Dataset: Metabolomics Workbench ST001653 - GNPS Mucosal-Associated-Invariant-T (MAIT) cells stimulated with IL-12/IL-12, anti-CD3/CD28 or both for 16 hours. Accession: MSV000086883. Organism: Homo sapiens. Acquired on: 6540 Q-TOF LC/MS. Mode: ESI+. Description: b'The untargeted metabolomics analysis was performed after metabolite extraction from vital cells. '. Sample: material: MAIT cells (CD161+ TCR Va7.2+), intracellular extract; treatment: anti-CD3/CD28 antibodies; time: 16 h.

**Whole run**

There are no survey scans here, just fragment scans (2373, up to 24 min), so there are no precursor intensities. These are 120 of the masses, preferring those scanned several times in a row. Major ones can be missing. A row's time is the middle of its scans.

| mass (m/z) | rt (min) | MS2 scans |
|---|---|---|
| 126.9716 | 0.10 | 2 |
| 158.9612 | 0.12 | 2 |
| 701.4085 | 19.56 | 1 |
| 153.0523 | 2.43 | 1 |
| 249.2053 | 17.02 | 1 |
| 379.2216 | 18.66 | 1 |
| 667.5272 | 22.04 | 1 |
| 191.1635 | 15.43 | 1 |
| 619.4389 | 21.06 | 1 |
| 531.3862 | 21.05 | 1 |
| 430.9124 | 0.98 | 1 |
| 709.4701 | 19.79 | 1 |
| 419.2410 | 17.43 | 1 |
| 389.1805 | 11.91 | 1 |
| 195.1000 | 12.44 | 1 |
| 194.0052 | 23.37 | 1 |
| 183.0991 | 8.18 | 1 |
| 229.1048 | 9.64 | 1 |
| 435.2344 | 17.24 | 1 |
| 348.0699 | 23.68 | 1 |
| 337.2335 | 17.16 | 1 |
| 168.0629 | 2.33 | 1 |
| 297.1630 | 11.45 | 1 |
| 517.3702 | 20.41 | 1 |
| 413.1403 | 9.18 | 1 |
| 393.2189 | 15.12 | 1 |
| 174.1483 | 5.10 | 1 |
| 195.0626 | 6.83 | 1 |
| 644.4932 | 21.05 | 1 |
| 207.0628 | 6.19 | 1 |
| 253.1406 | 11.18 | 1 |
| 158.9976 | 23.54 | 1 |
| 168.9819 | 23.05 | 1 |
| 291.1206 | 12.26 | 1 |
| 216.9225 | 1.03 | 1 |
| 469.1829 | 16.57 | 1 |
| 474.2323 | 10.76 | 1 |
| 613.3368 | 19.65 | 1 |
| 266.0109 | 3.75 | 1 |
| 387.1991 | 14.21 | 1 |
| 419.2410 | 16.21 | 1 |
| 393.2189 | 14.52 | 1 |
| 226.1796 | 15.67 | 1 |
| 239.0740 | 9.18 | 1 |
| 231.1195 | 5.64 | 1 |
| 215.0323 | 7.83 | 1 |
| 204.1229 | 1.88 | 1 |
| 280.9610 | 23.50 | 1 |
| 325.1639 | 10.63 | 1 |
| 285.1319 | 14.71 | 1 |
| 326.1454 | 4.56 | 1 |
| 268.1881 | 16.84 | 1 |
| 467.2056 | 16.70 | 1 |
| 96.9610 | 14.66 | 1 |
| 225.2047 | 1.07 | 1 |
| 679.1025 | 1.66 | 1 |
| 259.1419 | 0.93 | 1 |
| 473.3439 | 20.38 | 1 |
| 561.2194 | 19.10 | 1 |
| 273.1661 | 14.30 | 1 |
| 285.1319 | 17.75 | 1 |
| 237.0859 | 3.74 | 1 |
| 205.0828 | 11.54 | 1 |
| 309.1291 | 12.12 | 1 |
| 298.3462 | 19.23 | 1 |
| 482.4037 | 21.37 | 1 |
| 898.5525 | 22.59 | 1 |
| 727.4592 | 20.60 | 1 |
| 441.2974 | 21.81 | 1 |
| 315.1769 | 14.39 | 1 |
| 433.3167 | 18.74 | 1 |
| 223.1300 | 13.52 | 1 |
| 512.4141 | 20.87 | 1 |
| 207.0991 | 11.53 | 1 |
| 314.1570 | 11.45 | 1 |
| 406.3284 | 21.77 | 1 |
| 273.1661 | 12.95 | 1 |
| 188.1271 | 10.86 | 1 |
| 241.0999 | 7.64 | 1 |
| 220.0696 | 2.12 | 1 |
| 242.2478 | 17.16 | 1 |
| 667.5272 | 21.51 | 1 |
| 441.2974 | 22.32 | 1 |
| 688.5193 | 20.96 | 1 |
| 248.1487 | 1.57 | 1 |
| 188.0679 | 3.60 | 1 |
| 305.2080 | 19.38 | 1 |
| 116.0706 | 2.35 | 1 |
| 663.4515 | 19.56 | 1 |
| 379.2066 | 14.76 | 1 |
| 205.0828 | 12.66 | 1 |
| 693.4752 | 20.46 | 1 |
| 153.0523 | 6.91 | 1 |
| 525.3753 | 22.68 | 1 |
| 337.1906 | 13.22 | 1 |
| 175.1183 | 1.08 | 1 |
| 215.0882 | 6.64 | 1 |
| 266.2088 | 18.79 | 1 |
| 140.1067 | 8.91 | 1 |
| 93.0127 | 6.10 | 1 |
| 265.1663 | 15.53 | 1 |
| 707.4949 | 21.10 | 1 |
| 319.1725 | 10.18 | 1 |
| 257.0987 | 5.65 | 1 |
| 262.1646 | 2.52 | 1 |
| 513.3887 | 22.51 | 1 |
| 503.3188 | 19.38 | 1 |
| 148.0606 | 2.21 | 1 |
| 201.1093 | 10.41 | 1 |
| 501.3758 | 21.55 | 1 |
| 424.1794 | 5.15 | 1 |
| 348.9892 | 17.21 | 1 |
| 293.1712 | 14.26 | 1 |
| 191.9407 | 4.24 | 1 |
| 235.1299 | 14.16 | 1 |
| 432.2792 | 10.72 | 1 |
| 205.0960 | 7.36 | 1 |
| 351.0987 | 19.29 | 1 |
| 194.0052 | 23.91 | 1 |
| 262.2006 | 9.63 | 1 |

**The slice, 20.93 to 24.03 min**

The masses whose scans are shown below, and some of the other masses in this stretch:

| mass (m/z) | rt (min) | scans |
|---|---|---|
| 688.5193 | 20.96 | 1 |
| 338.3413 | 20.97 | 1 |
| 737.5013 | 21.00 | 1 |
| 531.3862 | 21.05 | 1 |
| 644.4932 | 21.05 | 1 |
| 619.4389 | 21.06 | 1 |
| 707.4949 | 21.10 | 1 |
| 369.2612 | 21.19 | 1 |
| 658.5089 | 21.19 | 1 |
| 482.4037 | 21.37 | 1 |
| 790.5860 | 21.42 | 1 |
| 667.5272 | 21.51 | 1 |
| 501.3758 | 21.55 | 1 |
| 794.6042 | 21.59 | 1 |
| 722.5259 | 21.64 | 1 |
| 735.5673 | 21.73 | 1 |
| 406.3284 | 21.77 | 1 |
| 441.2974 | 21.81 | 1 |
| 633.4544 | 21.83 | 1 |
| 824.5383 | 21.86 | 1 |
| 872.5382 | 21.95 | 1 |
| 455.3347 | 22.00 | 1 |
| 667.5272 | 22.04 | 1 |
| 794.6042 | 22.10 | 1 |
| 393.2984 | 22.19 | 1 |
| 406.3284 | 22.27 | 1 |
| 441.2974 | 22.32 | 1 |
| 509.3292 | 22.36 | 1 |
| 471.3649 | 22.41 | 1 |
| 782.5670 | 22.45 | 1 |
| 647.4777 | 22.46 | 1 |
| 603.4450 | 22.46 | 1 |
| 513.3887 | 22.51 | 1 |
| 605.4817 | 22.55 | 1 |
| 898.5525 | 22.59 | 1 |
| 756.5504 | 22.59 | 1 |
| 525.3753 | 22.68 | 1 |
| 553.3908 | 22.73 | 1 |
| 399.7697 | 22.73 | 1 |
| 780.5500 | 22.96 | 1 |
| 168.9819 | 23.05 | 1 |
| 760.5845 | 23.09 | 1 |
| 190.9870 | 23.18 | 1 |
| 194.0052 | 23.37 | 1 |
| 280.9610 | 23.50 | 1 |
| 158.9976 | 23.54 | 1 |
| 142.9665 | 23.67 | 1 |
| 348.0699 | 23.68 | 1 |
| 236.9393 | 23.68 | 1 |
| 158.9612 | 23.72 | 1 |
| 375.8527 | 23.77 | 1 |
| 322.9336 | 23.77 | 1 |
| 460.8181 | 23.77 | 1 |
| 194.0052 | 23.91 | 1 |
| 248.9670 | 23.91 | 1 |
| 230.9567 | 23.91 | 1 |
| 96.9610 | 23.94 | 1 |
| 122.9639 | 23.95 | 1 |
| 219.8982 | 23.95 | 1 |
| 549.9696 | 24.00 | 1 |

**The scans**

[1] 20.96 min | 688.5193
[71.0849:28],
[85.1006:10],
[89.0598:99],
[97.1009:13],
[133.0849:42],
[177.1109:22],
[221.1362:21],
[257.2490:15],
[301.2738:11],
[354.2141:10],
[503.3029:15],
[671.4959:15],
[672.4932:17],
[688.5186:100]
The ion is C34H74NO12+. Likely class: Organooxygen compounds.
Assigned peaks: 688.5186: C34H74NO12+ (precursor); 671.4959: C34H71O12+; 503.3029: C22H47O12+; 301.2738: C18H37O3+; 177.1109: C8H17O4+; 133.0849: C6H13O3+; 97.1009: C7H13+; 89.0598: C4H9O2+; 85.1006: C6H13+; 71.0849: C5H11+

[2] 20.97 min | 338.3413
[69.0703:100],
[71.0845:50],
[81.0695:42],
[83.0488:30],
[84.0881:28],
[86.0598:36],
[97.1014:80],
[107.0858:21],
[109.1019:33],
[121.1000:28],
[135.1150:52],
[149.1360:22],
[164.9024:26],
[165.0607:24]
The ion is C22H44NO+.
Assigned peaks: 109.1019: C8H13+; 107.0858: C8H11+; 97.1014: C7H13+; 86.0598: C4H8NO+; 83.0488: C5H7O+; 81.0695: C6H9+; 71.0845: C5H11+; 69.0703: C5H9+

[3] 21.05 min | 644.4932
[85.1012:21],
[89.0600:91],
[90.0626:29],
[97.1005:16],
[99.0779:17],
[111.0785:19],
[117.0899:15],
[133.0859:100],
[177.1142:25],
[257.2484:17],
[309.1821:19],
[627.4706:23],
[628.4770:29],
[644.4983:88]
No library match. Formula: undetermined. Small ions: 133.0859 C6H13O3+, 97.1005 C7H13+, 89.0600 C4H9O2+, 85.1012 C6H13+. Commonly read as 133.0859 (polyethylene glycol unit), 89.0600 (polyethylene glycol unit), though other structures fit.

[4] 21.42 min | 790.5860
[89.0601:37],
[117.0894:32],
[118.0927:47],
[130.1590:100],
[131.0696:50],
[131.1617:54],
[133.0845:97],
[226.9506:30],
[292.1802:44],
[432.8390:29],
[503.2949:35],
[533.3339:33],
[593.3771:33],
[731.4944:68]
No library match. Formula: undetermined. Small ions: 130.1590 C8H20N+, 89.0601 C4H9O2+. Commonly read as 89.0601 (polyethylene glycol unit), though other structures fit.

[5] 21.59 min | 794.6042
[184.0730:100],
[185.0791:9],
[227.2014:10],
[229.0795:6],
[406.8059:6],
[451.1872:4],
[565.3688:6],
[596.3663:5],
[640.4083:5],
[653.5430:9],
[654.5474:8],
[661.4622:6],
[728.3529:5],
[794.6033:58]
Level 3: PC O-38:5 | C46H84NO7P | [M+H]+. Sum composition; the individual chains are not resolved.
Assigned peaks: 794.6033: C46H85NO7P+ (precursor); 654.5474: C42H72NO4+; 227.2014: C14H27O2+; 184.0730: C5H15NO4P+

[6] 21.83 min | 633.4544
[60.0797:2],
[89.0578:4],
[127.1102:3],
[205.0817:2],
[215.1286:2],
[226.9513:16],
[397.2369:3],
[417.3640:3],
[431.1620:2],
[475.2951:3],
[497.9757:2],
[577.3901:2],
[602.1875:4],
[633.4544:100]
Best ion formula, uncertain: C32H66NaO10+. Another ion of the same compound would help confirm this.

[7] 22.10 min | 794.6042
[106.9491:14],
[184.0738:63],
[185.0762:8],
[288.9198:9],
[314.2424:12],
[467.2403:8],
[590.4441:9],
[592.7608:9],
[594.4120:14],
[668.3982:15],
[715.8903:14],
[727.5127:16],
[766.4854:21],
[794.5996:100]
ether phosphatidylcholine; PC O-38:5; C46H84NO7P; [M+H]+. Sum composition; the individual chains are not resolved.
Assigned peaks: 794.5996: C46H85NO7P+ (precursor); 467.2403: C24H38NO6P+•; 184.0738: C5H15NO4P+

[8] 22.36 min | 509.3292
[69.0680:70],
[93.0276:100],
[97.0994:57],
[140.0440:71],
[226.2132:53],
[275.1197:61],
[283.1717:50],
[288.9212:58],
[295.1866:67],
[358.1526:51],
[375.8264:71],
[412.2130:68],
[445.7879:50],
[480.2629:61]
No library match. Formula: undetermined.

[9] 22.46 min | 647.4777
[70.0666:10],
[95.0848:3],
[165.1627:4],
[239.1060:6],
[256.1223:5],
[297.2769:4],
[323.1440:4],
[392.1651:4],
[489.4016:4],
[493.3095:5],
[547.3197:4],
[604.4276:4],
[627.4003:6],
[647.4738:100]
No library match. Formula: undetermined. Small ions: 165.1627 C12H21+, 95.0848 C7H11+.

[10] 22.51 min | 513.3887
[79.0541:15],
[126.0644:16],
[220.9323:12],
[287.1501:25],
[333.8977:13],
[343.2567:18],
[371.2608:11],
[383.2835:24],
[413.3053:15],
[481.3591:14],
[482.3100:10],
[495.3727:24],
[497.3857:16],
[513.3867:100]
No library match. Formula: undetermined. Small ions: 79.0541 C6H7+.

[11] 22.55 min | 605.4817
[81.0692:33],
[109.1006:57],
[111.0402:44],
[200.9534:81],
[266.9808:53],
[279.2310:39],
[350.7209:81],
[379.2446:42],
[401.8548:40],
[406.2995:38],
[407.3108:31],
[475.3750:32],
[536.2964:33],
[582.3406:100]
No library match. Formula: undetermined. Small ions: 109.1006 C8H13+, 81.0692 C6H9+.

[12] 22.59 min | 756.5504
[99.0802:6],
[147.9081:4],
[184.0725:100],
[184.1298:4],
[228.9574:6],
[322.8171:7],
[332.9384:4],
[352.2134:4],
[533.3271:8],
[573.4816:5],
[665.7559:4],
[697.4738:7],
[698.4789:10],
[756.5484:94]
Tentatively the lipid PC 34:3 (C42H78NO8P, [M+H]+).
Assigned peaks: 756.5484: C42H79NO8P+ (precursor); 184.0725: C5H15NO4P+; 99.0802: C6H11O+

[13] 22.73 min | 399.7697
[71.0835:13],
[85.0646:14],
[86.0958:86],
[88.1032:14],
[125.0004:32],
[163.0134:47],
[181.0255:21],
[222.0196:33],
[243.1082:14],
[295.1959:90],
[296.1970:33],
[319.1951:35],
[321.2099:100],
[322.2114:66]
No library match. Formula: undetermined. Small ions: 86.0958 C5H12N+. Commonly read as 86.0958 (leucine or isoleucine immonium), though other structures fit.

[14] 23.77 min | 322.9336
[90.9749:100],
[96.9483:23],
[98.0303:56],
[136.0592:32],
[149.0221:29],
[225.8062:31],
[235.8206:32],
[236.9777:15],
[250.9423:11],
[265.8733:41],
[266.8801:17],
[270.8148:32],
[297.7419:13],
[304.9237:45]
Reads as inorganic or metal-containing ion.

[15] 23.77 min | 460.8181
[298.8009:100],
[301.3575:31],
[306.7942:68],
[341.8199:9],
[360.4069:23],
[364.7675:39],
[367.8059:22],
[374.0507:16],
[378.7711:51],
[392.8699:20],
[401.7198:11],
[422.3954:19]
Reads as inorganic or metal-containing ion.

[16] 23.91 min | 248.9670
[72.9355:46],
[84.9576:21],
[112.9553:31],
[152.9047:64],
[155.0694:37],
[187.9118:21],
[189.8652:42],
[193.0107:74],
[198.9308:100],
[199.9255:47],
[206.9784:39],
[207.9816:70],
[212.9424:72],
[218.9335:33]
Reads as inorganic or metal-containing ion.

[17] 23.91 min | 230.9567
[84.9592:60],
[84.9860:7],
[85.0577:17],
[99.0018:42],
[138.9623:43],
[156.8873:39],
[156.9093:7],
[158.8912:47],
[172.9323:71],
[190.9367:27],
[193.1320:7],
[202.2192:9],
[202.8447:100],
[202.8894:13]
Reads as inorganic or metal-containing ion.

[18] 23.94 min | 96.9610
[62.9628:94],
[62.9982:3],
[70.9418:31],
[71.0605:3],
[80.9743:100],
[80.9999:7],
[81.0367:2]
Reads as inorganic or metal-containing ion.

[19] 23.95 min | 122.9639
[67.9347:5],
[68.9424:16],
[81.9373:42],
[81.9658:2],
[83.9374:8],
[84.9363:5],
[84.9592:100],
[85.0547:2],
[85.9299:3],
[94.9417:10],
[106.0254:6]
Reads as inorganic or metal-containing ion.

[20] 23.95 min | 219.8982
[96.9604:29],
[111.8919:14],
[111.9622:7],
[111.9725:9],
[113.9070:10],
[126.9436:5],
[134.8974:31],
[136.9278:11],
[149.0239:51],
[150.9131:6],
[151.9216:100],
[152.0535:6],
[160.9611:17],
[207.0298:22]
Reads as inorganic or metal-containing ion.

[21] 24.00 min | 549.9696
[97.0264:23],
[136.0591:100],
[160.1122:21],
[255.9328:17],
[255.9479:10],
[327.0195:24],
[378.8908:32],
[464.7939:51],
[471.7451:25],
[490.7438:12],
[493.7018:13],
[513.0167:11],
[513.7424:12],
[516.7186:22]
Reads as inorganic or metal-containing ion.

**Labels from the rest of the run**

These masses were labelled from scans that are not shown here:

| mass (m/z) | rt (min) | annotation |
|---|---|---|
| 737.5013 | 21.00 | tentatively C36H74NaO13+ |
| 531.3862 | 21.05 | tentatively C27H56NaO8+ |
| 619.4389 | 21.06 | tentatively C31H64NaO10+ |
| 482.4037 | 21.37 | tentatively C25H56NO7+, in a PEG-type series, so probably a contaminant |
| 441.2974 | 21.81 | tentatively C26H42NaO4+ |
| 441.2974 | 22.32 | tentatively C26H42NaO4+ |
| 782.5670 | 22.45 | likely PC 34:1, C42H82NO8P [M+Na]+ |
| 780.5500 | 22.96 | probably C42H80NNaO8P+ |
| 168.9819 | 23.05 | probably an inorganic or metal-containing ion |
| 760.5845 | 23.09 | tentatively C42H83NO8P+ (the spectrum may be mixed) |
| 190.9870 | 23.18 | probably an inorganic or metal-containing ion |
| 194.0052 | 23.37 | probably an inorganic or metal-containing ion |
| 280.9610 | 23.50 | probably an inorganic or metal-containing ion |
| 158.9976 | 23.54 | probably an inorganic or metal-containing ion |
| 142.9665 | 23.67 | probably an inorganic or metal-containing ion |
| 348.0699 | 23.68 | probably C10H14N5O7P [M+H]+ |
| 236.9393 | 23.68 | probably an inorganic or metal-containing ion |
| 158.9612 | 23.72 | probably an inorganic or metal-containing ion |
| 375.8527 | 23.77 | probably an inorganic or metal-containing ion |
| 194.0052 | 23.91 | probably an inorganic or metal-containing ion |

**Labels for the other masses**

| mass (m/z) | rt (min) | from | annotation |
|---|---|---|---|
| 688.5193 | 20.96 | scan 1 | C34H74NO12+, in a PEG-type series, so probably a contaminant |
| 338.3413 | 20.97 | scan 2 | C22H44NO+ |
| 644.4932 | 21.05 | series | probably a PEG-type polymer or detergent, in a series with steps of C2H4O |
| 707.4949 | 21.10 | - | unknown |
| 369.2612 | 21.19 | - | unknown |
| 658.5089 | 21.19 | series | probably a PEG-type polymer or detergent, in a series with steps of C2H4O |
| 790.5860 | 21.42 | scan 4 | unknown |
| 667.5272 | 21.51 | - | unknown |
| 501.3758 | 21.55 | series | probably a PEG-type polymer or detergent, in a series with steps of C2H4O |
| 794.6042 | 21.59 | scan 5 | PC O-38:5, C46H84NO7P [M+H]+ |
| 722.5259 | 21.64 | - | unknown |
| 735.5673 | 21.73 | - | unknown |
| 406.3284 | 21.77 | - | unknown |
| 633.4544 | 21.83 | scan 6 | tentatively C32H66NaO10+, in a PEG-type series, so probably a contaminant |
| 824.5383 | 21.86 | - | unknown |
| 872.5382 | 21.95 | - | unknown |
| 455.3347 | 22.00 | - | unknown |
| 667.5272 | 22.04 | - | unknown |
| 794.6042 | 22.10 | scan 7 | PC O-38:5, C46H84NO7P [M+H]+ |
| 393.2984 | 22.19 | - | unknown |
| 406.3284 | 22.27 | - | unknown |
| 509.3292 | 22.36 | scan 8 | unknown |
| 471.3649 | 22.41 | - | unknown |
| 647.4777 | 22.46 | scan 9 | unknown |
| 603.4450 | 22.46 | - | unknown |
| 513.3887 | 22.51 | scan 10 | unknown |
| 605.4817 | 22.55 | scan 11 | unknown |
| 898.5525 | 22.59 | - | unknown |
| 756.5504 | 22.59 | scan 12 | tentatively PC 34:3, C42H78NO8P [M+H]+ |
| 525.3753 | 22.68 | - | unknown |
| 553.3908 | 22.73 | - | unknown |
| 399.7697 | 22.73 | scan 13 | unknown |
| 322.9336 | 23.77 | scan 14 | probably an inorganic or metal-containing ion |
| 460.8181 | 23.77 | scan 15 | probably an inorganic or metal-containing ion |
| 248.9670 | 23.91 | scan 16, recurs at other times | probably an inorganic or metal-containing ion (perhaps background, or a peak's tail) |
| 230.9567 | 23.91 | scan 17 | probably an inorganic or metal-containing ion |
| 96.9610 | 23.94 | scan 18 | probably an inorganic or metal-containing ion |
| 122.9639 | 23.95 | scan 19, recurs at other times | probably an inorganic or metal-containing ion (perhaps background, or a peak's tail) |
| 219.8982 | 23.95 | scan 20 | probably an inorganic or metal-containing ion |
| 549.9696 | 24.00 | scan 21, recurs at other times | probably an inorganic or metal-containing ion (perhaps background, or a peak's tail) |